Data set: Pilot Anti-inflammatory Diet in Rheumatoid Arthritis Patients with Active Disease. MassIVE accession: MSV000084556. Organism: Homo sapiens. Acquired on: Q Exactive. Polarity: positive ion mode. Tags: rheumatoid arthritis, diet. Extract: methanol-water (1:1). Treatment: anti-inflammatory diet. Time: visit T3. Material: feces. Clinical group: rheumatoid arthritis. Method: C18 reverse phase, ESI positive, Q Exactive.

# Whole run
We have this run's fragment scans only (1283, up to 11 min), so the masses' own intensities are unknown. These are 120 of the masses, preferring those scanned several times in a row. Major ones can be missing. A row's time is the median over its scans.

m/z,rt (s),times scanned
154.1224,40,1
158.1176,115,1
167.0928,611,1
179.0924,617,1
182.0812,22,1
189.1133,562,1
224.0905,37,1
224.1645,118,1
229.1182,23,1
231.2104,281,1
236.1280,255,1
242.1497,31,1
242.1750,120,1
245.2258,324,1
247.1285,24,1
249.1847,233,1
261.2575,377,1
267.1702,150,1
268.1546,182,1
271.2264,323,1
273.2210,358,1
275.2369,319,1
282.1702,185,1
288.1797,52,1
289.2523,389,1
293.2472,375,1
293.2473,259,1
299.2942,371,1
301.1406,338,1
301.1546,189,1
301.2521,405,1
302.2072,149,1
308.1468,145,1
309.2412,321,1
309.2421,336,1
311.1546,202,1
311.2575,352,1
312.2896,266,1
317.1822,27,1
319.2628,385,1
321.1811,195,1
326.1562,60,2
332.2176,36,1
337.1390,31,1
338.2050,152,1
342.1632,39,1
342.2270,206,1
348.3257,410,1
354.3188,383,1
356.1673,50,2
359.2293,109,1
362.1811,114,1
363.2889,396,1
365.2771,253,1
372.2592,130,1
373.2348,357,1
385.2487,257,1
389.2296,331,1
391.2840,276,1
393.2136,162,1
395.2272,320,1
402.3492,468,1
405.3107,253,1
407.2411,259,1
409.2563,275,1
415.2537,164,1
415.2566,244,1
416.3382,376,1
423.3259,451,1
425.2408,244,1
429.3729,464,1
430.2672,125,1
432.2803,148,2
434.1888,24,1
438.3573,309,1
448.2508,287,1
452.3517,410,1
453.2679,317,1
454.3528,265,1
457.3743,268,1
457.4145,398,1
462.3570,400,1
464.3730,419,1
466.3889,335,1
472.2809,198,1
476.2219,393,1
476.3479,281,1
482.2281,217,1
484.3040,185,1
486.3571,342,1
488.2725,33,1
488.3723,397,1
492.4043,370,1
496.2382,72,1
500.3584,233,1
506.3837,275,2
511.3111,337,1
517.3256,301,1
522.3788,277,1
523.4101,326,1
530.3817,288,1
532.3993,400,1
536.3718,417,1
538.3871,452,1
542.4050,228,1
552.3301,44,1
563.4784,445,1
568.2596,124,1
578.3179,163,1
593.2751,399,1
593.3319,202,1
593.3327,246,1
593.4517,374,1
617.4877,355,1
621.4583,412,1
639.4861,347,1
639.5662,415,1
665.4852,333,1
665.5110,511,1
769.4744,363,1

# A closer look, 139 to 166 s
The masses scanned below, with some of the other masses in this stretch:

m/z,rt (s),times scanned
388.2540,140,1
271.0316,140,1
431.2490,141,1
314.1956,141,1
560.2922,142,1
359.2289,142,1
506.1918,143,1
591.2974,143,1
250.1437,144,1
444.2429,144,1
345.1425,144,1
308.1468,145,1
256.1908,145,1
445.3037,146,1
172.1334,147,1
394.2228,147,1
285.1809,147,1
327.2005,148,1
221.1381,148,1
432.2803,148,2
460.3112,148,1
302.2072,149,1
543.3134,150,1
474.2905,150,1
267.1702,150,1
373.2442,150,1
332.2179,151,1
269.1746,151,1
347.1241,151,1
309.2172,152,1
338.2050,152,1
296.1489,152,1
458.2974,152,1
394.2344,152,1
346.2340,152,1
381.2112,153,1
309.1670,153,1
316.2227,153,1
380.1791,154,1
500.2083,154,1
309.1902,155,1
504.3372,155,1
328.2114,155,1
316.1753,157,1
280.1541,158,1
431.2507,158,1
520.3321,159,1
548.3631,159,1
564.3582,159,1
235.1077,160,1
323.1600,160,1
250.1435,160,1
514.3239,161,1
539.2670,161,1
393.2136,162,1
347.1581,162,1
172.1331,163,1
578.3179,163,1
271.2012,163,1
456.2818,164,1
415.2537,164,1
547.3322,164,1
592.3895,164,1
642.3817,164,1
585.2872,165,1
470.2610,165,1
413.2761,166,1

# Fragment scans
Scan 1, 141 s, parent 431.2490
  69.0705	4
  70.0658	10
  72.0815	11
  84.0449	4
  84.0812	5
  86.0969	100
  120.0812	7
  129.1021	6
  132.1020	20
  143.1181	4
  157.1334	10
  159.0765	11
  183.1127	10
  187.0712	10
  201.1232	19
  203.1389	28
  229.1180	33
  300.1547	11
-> C19H35N4O7+; most likely C19H34N4O7 as [M+H]+. No structure assigned. (p = 0.92).
Assigned peaks:
  69.0705 = C5H9+
  70.0658 = C4H8N+
  72.0815 = C4H10N+
  84.0812 = C5H10N+
  86.0969 = C5H12N+
  120.0812 = C8H10N+
  129.1021 = C6H13N2O+
  132.1020 = C6H14NO2+
  143.1181 = C7H15N2O+
  157.1334 = C8H17N2O+
  159.0765 = C6H11N2O3+
  183.1127 = C9H15N2O2+
  187.0712 = C7H11N2O4+
  201.1232 = C9H17N2O3+
  203.1389 = C9H19N2O3+
  229.1180 = C10H17N2O4+
  300.1547 = C13H22N3O5+ (C6H13NO2 lost)

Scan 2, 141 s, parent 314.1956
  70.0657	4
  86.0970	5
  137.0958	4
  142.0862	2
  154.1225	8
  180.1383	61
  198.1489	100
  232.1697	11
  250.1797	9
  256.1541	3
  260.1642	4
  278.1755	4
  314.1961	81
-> Ion formula probably C16H28NO5+. (p = 0.76).
Assigned peaks:
  86.0970 = C5H12N+
  137.0958 = C9H13O+ (C7H15NO4 lost)
  154.1225 = C9H16NO+ (C7H12O4 lost)
  180.1383 = C11H18NO+ (C5H10O4 lost)
  198.1489 = C11H20NO2+ (C5H8O3 lost)
  232.1697 = C15H22NO+
  250.1797 = C15H24NO2+ (CH2O2 + H2O lost)
  260.1642 = C16H22NO2+ (3 H2O lost)
  314.1961 = precursor

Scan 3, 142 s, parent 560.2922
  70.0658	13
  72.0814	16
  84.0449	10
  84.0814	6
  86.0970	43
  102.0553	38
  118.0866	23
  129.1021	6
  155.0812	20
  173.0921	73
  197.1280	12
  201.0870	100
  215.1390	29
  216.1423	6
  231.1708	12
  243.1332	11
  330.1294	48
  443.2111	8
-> C24H42N5O10+; most likely C24H41N5O10 as [M+H]+. No structure assigned. (p = 0.98).
Assigned peaks:
  70.0658 = C4H8N+
  72.0814 = C4H10N+
  84.0449 = C4H6NO+
  84.0814 = C5H10N+
  86.0970 = C5H12N+
  102.0553 = C4H8NO2+
  118.0866 = C5H12NO2+
  129.1021 = C6H13N2O+
  155.0812 = C7H11N2O2+
  173.0921 = C7H13N2O3+
  197.1280 = C10H17N2O2+
  201.0870 = C8H13N2O4+
  215.1390 = C10H19N2O3+
  231.1708 = C11H23N2O3+
  243.1332 = C9H17N5O3+•
  330.1294 = C13H20N3O7+

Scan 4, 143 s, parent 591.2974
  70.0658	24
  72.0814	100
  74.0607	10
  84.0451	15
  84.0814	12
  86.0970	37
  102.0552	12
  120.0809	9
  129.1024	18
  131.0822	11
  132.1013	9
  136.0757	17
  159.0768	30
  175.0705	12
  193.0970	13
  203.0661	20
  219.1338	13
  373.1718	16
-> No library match. Formula candidates: C24H43N6O11+, score 0.11. By mass alone: 159.0768 C6H11N2O3+, 136.0757 C8H10NO+, 131.0822 C5H11N2O2+, 129.1024 C6H13N2O+, 120.0809 C8H10N+, 102.0552 C4H8NO2+, 86.0970 C5H12N+, 84.0814 C5H10N+, 84.0451 C4H6NO+, 74.0607 C3H8NO+, 72.0814 C4H10N+, 70.0658 C4H8N+. Often a marker: 136.0757 (tyrosine immonium), 86.0970 (leucine or isoleucine immonium), 70.0658 (proline immonium); isomers are possible.

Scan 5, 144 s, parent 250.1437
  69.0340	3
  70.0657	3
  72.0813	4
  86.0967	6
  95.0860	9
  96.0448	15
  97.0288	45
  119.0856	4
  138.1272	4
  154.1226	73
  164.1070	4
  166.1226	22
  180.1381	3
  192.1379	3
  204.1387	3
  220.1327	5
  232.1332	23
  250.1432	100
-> Ion formula C14H20NO3+; adduct and structure open. (p = 0.99).
Assigned peaks:
  69.0340 = C4H5O+ (C10H15NO2 lost)
  70.0657 = C4H8N+ (C10H12O3 lost)
  72.0813 = C4H10N+ (C10H10O3 lost)
  86.0967 = C5H12N+ (C9H8O3 lost)
  95.0860 = C7H11+ (C7H9NO3 lost)
  96.0448 = C5H6NO+ (C9H14O2 lost)
  97.0288 = C5H5O2+ (C9H15NO lost)
  119.0856 = C9H11+ (C5H9NO3 lost)
  138.1272 = C9H16N+ (C5H4O3 lost)
  154.1226 = C9H16NO+ (C5H4O2 lost)
  164.1070 = C10H14NO+ (C4H6O2 lost)
  166.1226 = C10H16NO+ (C4H4O2 lost)
  204.1387 = C13H18NO+ (CH2O2 lost)
  220.1327 = C13H18NO2+ (CH2O lost)
  232.1332 = C14H18NO2+ (H2O lost)
  250.1432 = precursor

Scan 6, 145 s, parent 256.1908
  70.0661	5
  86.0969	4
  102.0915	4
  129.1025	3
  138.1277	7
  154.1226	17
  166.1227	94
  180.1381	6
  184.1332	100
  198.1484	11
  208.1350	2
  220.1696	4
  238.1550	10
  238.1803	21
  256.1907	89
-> C14H26NO3+; most likely C14H25NO3 as [M+H]+. No structure assigned. (p = 0.85).
Possible structures for C14H25NO3 [M+H]+ (probability):
  CC(C)C1OCC2(CO)COC3(CCCCC3)N12, p=9%
  CCC(=O)CC1C=CC(O)C(CC(O)CC)N1C (in silico), p=3%
  not listed, p=88%
Assigned peaks:
  70.0661 = C4H8N+ (C10H18O3 lost)
  102.0915 = C5H12NO+ (C9H14O2 lost)
  138.1277 = C9H16N+ (C5H10O3 lost)
  154.1226 = C9H16NO+ (C5H10O2 lost)
  166.1227 = C10H16NO+ (C4H10O2 lost)
  180.1381 = C11H18NO+ (C3H8O2 lost)
  184.1332 = C10H18NO2+ (C4H8O lost)
  198.1484 = C11H20NO2+ (C3H6O lost)
  220.1696 = C14H22NO+ (2 H2O lost)
  238.1803 = C14H24NO2+ (H2O lost)
  256.1907 = precursor

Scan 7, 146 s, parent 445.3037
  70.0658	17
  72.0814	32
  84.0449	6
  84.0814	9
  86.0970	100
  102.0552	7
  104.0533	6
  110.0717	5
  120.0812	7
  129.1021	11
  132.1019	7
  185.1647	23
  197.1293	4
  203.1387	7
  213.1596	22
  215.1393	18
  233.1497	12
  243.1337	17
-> C21H41N4O6+; most likely C21H40N4O6 as [M+H]+. No structure assigned. (p = 0.96).
Assigned peaks:
  70.0658 = C4H8N+
  72.0814 = C4H10N+
  84.0449 = C4H6NO+
  84.0814 = C5H10N+
  86.0970 = C5H12N+
  102.0552 = C4H8NO2+
  110.0717 = C5H8N3+
  120.0812 = C8H10N+
  129.1021 = C6H13N2O+
  132.1019 = C6H14NO2+
  185.1647 = C10H21N2O+
  197.1293 = C10H17N2O2+
  203.1387 = C9H19N2O3+
  213.1596 = C11H21N2O2+
  215.1393 = C10H19N2O3+
  233.1497 = C10H21N2O4+
  243.1337 = C11H19N2O4+

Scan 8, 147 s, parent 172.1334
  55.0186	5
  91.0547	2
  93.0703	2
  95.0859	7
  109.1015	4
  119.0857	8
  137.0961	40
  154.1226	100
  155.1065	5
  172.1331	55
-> [M+H]+, C9H17NO2, C1CCCC(CN)(CC(=O)O)C1, gabapentin [level 2]. Belongs to Organic acids and derivatives > Carboxylic acids and derivatives.
Assigned peaks:
  55.0186 = C3H3O+ (C6H15NO lost)
  91.0547 = C7H7+
  93.0703 = C7H9+
  95.0859 = C7H11+ (C2H7NO2 lost)
  109.1015 = C8H13+ (CH5NO2 lost)
  119.0857 = C9H11+ (2 H2O + NH3 lost)
  137.0961 = C9H13O+ (H2O + NH3 lost)
  154.1226 = C9H16NO+ (H2O lost)
  155.1065 = C9H15O2+ (NH3 lost)
  172.1331 = precursor

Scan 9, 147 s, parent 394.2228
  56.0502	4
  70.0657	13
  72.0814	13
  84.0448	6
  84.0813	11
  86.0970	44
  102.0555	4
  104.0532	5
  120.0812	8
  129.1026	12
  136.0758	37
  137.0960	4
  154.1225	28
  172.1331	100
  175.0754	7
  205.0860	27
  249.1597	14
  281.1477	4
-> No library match. Formula: undetermined. By mass alone: 172.1331 C9H18NO2+, 154.1225 C9H16NO+, 136.0758 C8H10NO+, 129.1026 C6H13N2O+, 120.0812 C8H10N+, 86.0970 C5H12N+, 84.0813 C5H10N+, 84.0448 C4H6NO+, 72.0814 C4H10N+, 70.0657 C4H8N+. Often a marker: 136.0758 (tyrosine immonium), 86.0970 (leucine or isoleucine immonium); isomers are possible.

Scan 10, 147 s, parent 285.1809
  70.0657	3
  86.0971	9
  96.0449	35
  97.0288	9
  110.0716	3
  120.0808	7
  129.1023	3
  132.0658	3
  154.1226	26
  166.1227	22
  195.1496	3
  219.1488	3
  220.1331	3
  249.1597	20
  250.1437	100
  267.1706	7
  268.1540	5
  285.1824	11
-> C14H25N2O4+; most likely C14H24N2O4 as [M+H]+. No structure assigned. (p = 0.73).
Assigned peaks:
  86.0971 = C5H12N+ (C9H13NO4 lost)
  96.0449 = C5H6NO+ (C9H19NO3 lost)
  97.0288 = C5H5O2+ (C9H20N2O2 lost)
  120.0808 = C8H10N+ (C6H15NO4 lost)
  154.1226 = C9H16NO+ (C5H9NO3 lost)
  166.1227 = C10H16NO+ (C4H9NO3 lost)
  249.1597 = C14H21N2O2+ (2 H2O lost)
  250.1437 = C14H20NO3+ (H2O + NH3 lost)
  267.1706 = C14H23N2O3+ (H2O lost)
  268.1540 = C14H22NO4+ (NH3 lost)
  285.1824 = precursor

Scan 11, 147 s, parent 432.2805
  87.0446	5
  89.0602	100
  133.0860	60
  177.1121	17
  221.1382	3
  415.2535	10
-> Likely Nonaethylene glycol, OCCOCCOCCOCCOCCOCCOCCOCCOCCO (C18H38O10, [M+NH4]+). (p = 0.88). Class: Organooxygen compounds.
Possible structures for C18H38O10 [M+NH4]+ (probability):
  Nonaethylene glycol, OCCOCCOCCOCCOCCOCCOCCOCCOCCO, p=88%
  not listed, p=12%
Assigned peaks:
  87.0446 = C4H7O2+
  89.0602 = C4H9O2+ (*CCOCCO)
  133.0860 = C6H13O3+ (*CCOCCOCCO)
  177.1121 = C8H17O4+ (*CCOCCOCCOCCO)
  415.2535 = C18H39O10+ (NH3 lost)

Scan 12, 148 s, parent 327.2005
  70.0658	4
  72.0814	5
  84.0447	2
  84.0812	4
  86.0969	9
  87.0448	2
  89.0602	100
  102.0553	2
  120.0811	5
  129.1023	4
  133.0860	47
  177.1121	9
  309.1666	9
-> Best structure, with high confidence: heptaethylene glycol, OCCOCCOCCOCCOCCOCCOCCO (C14H30O8, [M+H]+). (p = 0.95). Class: Organooxygen compounds.
Possible structures for C14H30O8 [M+H]+ (probability):
  heptaethylene glycol, OCCOCCOCCOCCOCCOCCOCCO, p=95%
  not listed, p=5%
Assigned peaks:
  89.0602 = C4H9O2+ (*CCOCCO)
  133.0860 = C6H13O3+ (*CCOCCOCCO)
  177.1121 = C8H17O4+ (*CCOCCOCCOCCO)

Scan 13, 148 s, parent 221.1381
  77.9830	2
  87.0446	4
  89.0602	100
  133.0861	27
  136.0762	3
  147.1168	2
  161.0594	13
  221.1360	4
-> C10H21O5+; most likely C10H20O5 as [M+H]+. No structure assigned. (p = 0.90). Class: Organooxygen compounds.
Possible structures (probability):
  15-Crown-5, C1COCCOCCOCCOCCO1 as [M+H]+, p=46%
  pentaethylene glycol, OCCOCCOCCOCCOCCO as [M+H-H2O]+, p=20%
  1,2,5,8,11-pentaoxacyclopentadecane, C1CCOOCCOCCOCCOC1 as [M+H]+, p=5%
  not listed, p=29%
Assigned peaks:
  89.0602 = C4H9O2+ (C6H12O3 lost)
  133.0861 = C6H13O3+ (C4H8O2 lost)

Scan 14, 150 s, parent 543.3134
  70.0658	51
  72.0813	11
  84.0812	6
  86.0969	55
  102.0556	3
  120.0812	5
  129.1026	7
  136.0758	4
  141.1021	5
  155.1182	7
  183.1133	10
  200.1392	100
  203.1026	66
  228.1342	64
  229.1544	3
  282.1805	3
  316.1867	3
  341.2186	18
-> C24H43N6O8+; most likely C24H42N6O8 as [M+H]+. No structure assigned. (p = 0.99). Class: Polypeptides.
Assigned peaks:
  70.0658 = C4H8N+
  72.0813 = C4H10N+
  84.0812 = C5H10N+
  86.0969 = C5H12N+
  120.0812 = C8H10N+
  129.1026 = C6H13N2O+
  136.0758 = C8H10NO+
  141.1021 = C7H13N2O+
  155.1182 = C8H15N2O+
  183.1133 = C9H15N2O2+
  200.1392 = C9H18N3O2+
  203.1026 = C8H15N2O4+
  228.1342 = C10H18N3O3+

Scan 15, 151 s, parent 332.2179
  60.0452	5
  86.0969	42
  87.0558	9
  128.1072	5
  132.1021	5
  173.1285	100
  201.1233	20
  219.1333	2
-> C15H30N3O5+; most likely C15H29N3O5 as [M+H]+. No structure assigned. (p = 1.00). Class: Carboxylic acids and derivatives.
Possible structures for C15H29N3O5 [M+H]+ (probability):
  Ser-Ile-Ile, CCC(C)C(NC(=O)C(NC(=O)C(N)CO)C(C)CC)C(=O)O, p=16%
  Ser-Ile-Leu, CCC(C)C(NC(=O)C(N)CO)C(=O)NC(CC(C)C)C(=O)O, p=10%
  Ser-Leu-Leu, CC(C)CC(NC(=O)C(CC(C)C)NC(=O)C(N)CO)C(=O)O, p=4%
  Ser-Leu-Ile, CCC(C)C(NC(=O)C(CC(C)C)NC(=O)C(N)CO)C(=O)O, p=4%
  not listed, p=66%
Assigned peaks:
  60.0452 = C2H6NO+
  86.0969 = C5H12N+
  87.0558 = C3H7N2O+
  128.1072 = C7H14NO+
  132.1021 = C6H14NO2+
  173.1285 = C8H17N2O2+ (C7H13NO3 lost)
  201.1233 = C9H17N2O3+ (C6H13NO2 lost)

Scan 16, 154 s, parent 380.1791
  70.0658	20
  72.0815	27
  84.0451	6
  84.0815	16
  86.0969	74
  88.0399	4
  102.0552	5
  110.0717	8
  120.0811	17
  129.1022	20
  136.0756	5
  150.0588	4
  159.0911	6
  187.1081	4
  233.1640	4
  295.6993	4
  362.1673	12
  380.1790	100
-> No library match. Formula candidates: C16H27N3NaO6+, score 0.21. By mass alone: 136.0756 C8H10NO+, 129.1022 C6H13N2O+, 120.0811 C8H10N+, 110.0717 C5H8N3+, 102.0552 C4H8NO2+, 88.0399 C3H6NO2+, 86.0969 C5H12N+, 84.0815 C5H10N+, 84.0451 C4H6NO+, 72.0815 C4H10N+, 70.0658 C4H8N+. Often a marker: 120.0811 (phenylalanine immonium), 86.0969 (leucine or isoleucine immonium), 84.0815 (lysine or pipecolate immonium); isomers are possible.

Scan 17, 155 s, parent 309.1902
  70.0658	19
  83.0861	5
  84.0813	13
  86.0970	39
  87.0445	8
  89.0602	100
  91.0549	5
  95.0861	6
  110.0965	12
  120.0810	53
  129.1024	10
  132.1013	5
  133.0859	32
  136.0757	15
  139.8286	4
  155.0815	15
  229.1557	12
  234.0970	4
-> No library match. Formula: undetermined. By mass alone: 155.0815 C7H11N2O2+, 133.0859 C6H13O3+, 129.1024 C6H13N2O+, 110.0965 C7H12N+, 95.0861 C7H11+, 91.0549 C7H7+, 89.0602 C4H9O2+, 87.0445 C4H7O2+, 86.0970 C5H12N+, 84.0813 C5H10N+, 83.0861 C6H11+, 70.0658 C4H8N+. Often a marker: 133.0859 (polyethylene glycol unit), 89.0602 (polyethylene glycol unit), 86.0970 (leucine or isoleucine immonium); isomers are possible.

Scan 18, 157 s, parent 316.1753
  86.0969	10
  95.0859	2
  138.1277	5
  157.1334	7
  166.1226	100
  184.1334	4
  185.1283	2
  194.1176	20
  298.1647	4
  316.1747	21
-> Ion formula probably C15H26NO6+. (p = 0.60).
Possible structures for C15H25NO6 [M+H]+ (probability):
  O=C(CN1CC2(CCCCC2)CC1=O)OCC(O)C(O)CO (in silico), p=14%
  not listed, p=86%
Assigned peaks:
  86.0969 = C5H12N+
  138.1277 = C9H16N+ (C6H10O6 lost)
  166.1226 = C10H16NO+ (C5H10O5 lost)
  194.1176 = C11H16NO2+ (C4H10O4 lost)
  298.1647 = C15H24NO5+ (H2O lost)
  316.1747 = precursor

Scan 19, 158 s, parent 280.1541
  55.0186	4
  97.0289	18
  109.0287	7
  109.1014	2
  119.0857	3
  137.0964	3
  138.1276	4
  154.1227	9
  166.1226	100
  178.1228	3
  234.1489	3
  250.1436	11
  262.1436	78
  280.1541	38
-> Ion formula C15H22NO4+; adduct and structure open. (p = 0.99).
Assigned peaks:
  97.0289 = C5H5O2+ (C10H17NO2 lost)
  109.0287 = C6H5O2+ (C9H17NO2 lost)
  138.1276 = C9H16N+ (C6H6O4 lost)
  154.1227 = C9H16NO+ (C6H6O3 lost)
  166.1226 = C10H16NO+ (C5H6O3 lost)
  250.1436 = C14H20NO3+ (CH2O lost)
  262.1436 = C15H20NO3+ (H2O lost)
  280.1541 = precursor

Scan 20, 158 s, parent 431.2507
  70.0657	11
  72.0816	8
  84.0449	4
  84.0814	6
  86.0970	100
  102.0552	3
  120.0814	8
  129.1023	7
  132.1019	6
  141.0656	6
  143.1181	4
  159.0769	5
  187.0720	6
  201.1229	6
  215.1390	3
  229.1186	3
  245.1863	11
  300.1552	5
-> C19H35N4O7+; most likely C19H34N4O7 as [M+H]+. No structure assigned. (p = 0.94).
Assigned peaks:
  70.0657 = C4H8N+
  72.0816 = C4H10N+
  84.0814 = C5H10N+
  86.0970 = C5H12N+
  120.0814 = C8H10N+
  129.1023 = C6H13N2O+
  132.1019 = C6H14NO2+
  141.0656 = C6H9N2O2+
  143.1181 = C7H15N2O+
  159.0769 = C6H11N2O3+
  187.0720 = C7H11N2O4+
  201.1229 = C9H17N2O3+
  245.1863 = C12H25N2O3+ (C7H10N2O4 lost)
  300.1552 = C13H22N3O5+ (C6H13NO2 lost)

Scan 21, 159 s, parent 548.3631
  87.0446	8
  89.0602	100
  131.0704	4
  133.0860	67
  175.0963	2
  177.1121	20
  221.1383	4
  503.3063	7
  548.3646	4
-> C24H54NO12+; most likely C24H50O12 as [M+NH4]+. No structure assigned. (p = 0.95). Class: Organooxygen compounds.
Possible structures for C24H50O12 [M+NH4]+ (probability):
  CCOCCOCCOCCOCCOCCOCCOCCOCCOCCOCCOCCO (in silico), p=13%
  not listed, p=87%
Assigned peaks:
  87.0446 = C4H7O2+
  89.0602 = C4H9O2+
  133.0860 = C6H13O3+
  177.1121 = C8H17O4+
  503.3063 = C22H47O12+ (C2H7N lost)
  548.3646 = precursor

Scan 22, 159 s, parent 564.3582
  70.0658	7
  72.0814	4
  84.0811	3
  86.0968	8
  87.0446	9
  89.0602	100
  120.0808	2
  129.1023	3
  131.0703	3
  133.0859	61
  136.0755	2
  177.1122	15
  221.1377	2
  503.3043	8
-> Ion formula C24H54NO13+; adduct and structure open. (p = 1.00). Class: Organooxygen compounds.
Assigned peaks:
  87.0446 = C4H7O2+
  89.0602 = C4H9O2+
  133.0859 = C6H13O3+
  177.1122 = C8H17O4+

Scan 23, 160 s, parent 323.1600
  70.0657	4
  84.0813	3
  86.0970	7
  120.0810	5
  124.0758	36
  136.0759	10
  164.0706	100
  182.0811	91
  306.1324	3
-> Ion formula probably C16H23N2O5+. (p = 0.51).
Assigned peaks:
  86.0970 = C5H12N+
  120.0810 = C8H10N+
  124.0758 = C7H10NO+ (C9H13NO4 lost)
  136.0759 = C8H10NO+ (C8H13NO4 lost)
  164.0706 = C9H10NO2+ (C7H13NO3 lost)
  182.0811 = C9H12NO3+ (C7H11NO2 lost)

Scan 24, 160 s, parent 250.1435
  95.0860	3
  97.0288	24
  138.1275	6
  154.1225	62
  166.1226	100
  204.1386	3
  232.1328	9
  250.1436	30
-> Ion formula C14H20NO3+; adduct and structure open. (p = 0.99).
Assigned peaks:
  97.0288 = C5H5O2+ (C9H15NO lost)
  138.1275 = C9H16N+ (C5H4O3 lost)
  154.1225 = C9H16NO+ (C5H4O2 lost)
  166.1226 = C10H16NO+ (C4H4O2 lost)
  232.1328 = C14H18NO2+ (H2O lost)
  250.1436 = precursor

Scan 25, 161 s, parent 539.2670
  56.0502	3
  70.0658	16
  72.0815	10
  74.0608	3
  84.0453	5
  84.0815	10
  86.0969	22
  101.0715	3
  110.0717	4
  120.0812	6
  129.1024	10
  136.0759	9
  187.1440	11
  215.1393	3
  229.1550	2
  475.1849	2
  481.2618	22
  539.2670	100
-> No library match. Formula: undetermined. By mass alone: 136.0759 C8H10NO+, 129.1024 C6H13N2O+, 120.0812 C8H10N+, 110.0717 C5H8N3+, 101.0715 C4H9N2O+, 86.0969 C5H12N+, 72.0815 C4H10N+. Often a marker: 136.0759 (tyrosine immonium), 120.0812 (phenylalanine immonium), 110.0717 (histidine immonium); isomers are possible.

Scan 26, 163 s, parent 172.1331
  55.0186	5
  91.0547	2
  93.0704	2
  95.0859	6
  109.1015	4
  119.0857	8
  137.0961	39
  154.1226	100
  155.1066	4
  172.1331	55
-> Neutral formula C9H17NO2 ([M+H]+); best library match gabapentin, SMILES NCC1(CC(=O)O)CCCCC1. Class: Carboxylic acids and derivatives.
Assigned peaks:
  55.0186 = C3H3O+ (C6H15NO lost)
  91.0547 = C7H7+
  93.0704 = C7H9+
  95.0859 = C7H11+ (C2H7NO2 lost)
  109.1015 = C8H13+ (CH5NO2 lost)
  119.0857 = C9H11+ (2 H2O + NH3 lost)
  137.0961 = C9H13O+ (H2O + NH3 lost)
  154.1226 = C9H16NO+ (H2O lost)
  155.1066 = C9H15O2+ (NH3 lost)
  172.1331 = precursor

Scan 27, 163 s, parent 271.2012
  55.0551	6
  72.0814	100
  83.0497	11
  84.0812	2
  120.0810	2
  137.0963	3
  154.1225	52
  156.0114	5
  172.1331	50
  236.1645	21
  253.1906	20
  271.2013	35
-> C14H27N2O3+; most likely C14H26N2O3 as [M+H]+. No structure assigned. (p = 0.97). Class: Carboxylic acids and derivatives.
Possible structures for C14H26N2O3 [M+H]+ (probability):
  CC(C)C(N)C(=O)NCC1(CC(=O)O)CCCCC1, p=30%
  not listed, p=70%
Assigned peaks:
  55.0551 = C4H7+
  72.0814 = C4H10N+ (C10H17NO3 lost)
  83.0497 = C5H7O+ (C9H20N2O2 lost)
  154.1225 = C9H16NO+ (C5H11NO2 lost)
  172.1331 = C9H18NO2+ (C5H9NO lost)
  236.1645 = C14H22NO2+ (H2O + NH3 lost)
  253.1906 = C14H25N2O2+ (H2O lost)
  271.2013 = precursor

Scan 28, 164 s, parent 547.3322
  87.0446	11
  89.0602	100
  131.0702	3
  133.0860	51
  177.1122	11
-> Likely dodecaethylene glycol, OCCOCCOCCOCCOCCOCCOCCOCCOCCOCCOCCOCCO (C24H50O13, [M+H]+). (p = 0.84). Class: Organooxygen compounds.
Possible structures for C24H50O13 [M+H]+ (probability):
  dodecaethylene glycol, OCCOCCOCCOCCOCCOCCOCCOCCOCCOCCOCCOCCO, p=84%
  not listed, p=16%
Assigned peaks:
  87.0446 = C4H7O2+
  89.0602 = C4H9O2+ (*CCOCCO)
  133.0860 = C6H13O3+ (*CCOCCOCCO)
  177.1122 = C8H17O4+ (*CCOCCOCCOCCO)

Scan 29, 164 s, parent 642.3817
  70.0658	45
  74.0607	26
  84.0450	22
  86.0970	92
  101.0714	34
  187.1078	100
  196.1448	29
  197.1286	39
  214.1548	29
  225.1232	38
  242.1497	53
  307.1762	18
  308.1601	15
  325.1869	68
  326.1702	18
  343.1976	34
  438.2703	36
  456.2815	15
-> C29H52N7O9+; most likely C29H51N7O9 as [M+H]+. No structure assigned. (p = 0.98). Class: Carboxylic acids and derivatives.
Assigned peaks:
  70.0658 = C4H8N+
  74.0607 = C3H8NO+
  84.0450 = C4H6NO+
  86.0970 = C5H12N+
  101.0714 = C4H9N2O+
  187.1078 = C8H15N2O3+
  196.1448 = C10H18N3O+
  197.1286 = C10H17N2O2+
  214.1548 = C10H20N3O2+
  225.1232 = C11H17N2O3+
  242.1497 = C11H20N3O3+
  308.1601 = C15H22N3O4+
  326.1702 = C13H22N6O4+•
  456.2815 = C21H38N5O6+ (C8H14N2O3 lost)

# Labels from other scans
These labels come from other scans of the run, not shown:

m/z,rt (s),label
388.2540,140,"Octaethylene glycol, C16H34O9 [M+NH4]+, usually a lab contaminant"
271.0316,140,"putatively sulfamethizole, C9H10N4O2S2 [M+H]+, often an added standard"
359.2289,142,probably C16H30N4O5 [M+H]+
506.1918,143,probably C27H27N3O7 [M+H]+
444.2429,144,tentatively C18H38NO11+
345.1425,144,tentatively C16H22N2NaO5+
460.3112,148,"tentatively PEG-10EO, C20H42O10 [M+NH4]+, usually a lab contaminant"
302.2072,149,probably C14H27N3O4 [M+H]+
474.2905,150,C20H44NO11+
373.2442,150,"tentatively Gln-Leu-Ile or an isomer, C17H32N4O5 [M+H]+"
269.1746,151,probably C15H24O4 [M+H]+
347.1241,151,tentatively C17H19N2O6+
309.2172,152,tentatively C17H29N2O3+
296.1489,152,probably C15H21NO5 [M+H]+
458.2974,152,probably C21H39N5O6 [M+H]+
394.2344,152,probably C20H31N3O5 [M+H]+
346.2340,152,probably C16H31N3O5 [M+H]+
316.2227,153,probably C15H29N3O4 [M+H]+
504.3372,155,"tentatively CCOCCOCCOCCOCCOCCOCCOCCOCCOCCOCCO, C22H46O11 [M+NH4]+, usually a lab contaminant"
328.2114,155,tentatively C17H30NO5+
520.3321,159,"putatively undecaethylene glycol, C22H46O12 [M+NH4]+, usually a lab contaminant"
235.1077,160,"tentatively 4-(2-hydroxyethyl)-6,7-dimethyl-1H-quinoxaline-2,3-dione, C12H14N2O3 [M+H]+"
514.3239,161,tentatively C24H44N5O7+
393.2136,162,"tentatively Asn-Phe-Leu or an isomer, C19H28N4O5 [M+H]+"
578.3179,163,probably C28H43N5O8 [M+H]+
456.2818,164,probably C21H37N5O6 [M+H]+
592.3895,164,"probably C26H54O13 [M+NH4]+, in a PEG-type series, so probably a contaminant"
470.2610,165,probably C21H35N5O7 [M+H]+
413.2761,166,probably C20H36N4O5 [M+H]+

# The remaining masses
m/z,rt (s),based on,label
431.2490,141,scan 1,probably C19H34N4O7 [M+H]+
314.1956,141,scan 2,tentatively C16H28NO5+
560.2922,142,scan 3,probably C24H41N5O10 [M+H]+
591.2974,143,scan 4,no label
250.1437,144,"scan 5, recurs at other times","C14H20NO3+ (perhaps background, or a peak's tail)"
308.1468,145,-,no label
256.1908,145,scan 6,probably C14H25NO3 [M+H]+
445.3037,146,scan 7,probably C21H40N4O6 [M+H]+
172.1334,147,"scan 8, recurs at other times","putatively gabapentin, C9H17NO2 [M+H]+ (perhaps background, or a peak's tail)"
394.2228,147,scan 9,no label
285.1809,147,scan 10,probably C14H24N2O4 [M+H]+
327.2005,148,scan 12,"heptaethylene glycol, C14H30O8 [M+H]+, usually a lab contaminant"
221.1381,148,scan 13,probably C10H20O5 [M+H]+
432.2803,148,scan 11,"likely Nonaethylene glycol, C18H38O10 [M+NH4]+, usually a lab contaminant"
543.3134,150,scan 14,probably C24H42N6O8 [M+H]+
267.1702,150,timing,probably [M+H-H2O]+ of the molecule that gives 285.1809 (C14H24N2O4)
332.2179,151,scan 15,probably C15H29N3O5 [M+H]+
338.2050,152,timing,probably [M+Na]+ of the molecule that gives 316.2227 (C15H29N3O4)
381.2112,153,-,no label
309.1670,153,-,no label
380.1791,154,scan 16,no label
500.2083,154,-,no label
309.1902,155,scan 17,no label
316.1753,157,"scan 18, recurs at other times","tentatively C15H26NO6+ (perhaps background, or a peak's tail)"
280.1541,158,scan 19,C15H22NO4+
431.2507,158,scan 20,probably C19H34N4O7 [M+H]+
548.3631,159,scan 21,"probably C24H50O12 [M+NH4]+, in a PEG-type series, so probably a contaminant"
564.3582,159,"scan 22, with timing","probably [M+NH4]+ of the molecule that gives 547.3322 (likely dodecaethylene glycol), usually a lab contaminant"
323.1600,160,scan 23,tentatively C16H23N2O5+
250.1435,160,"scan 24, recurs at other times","C14H20NO3+ (perhaps background, or a peak's tail)"
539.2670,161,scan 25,no label
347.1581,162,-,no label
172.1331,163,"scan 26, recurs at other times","putatively gabapentin, C9H17NO2 [M+H]+ (perhaps background, or a peak's tail)"
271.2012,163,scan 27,probably C14H26N2O3 [M+H]+
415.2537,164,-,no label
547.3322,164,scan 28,"likely dodecaethylene glycol, C24H50O13 [M+H]+, usually a lab contaminant"
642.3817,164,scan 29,probably C29H51N7O9 [M+H]+
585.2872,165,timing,"probably [M+K]+ of the molecule that gives 547.3322 (likely dodecaethylene glycol), usually a lab contaminant"

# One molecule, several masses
- At 147 s, 2 masses probably come from one molecule, C14H24N2O4: 285.1809 [M+H]+ and 267.1702 [M+H-H2O]+.
- At 153 s, 2 masses probably come from one molecule, C15H29N3O4: 316.2227 [M+H]+ and 338.2050 [M+Na]+.
- At 164 s, 3 masses probably come from one molecule, likely dodecaethylene glycol (C24H50O13), usually a lab contaminant: 547.3322 [M+H]+, 564.3582 [M+NH4]+ and 585.2872 [M+K]+.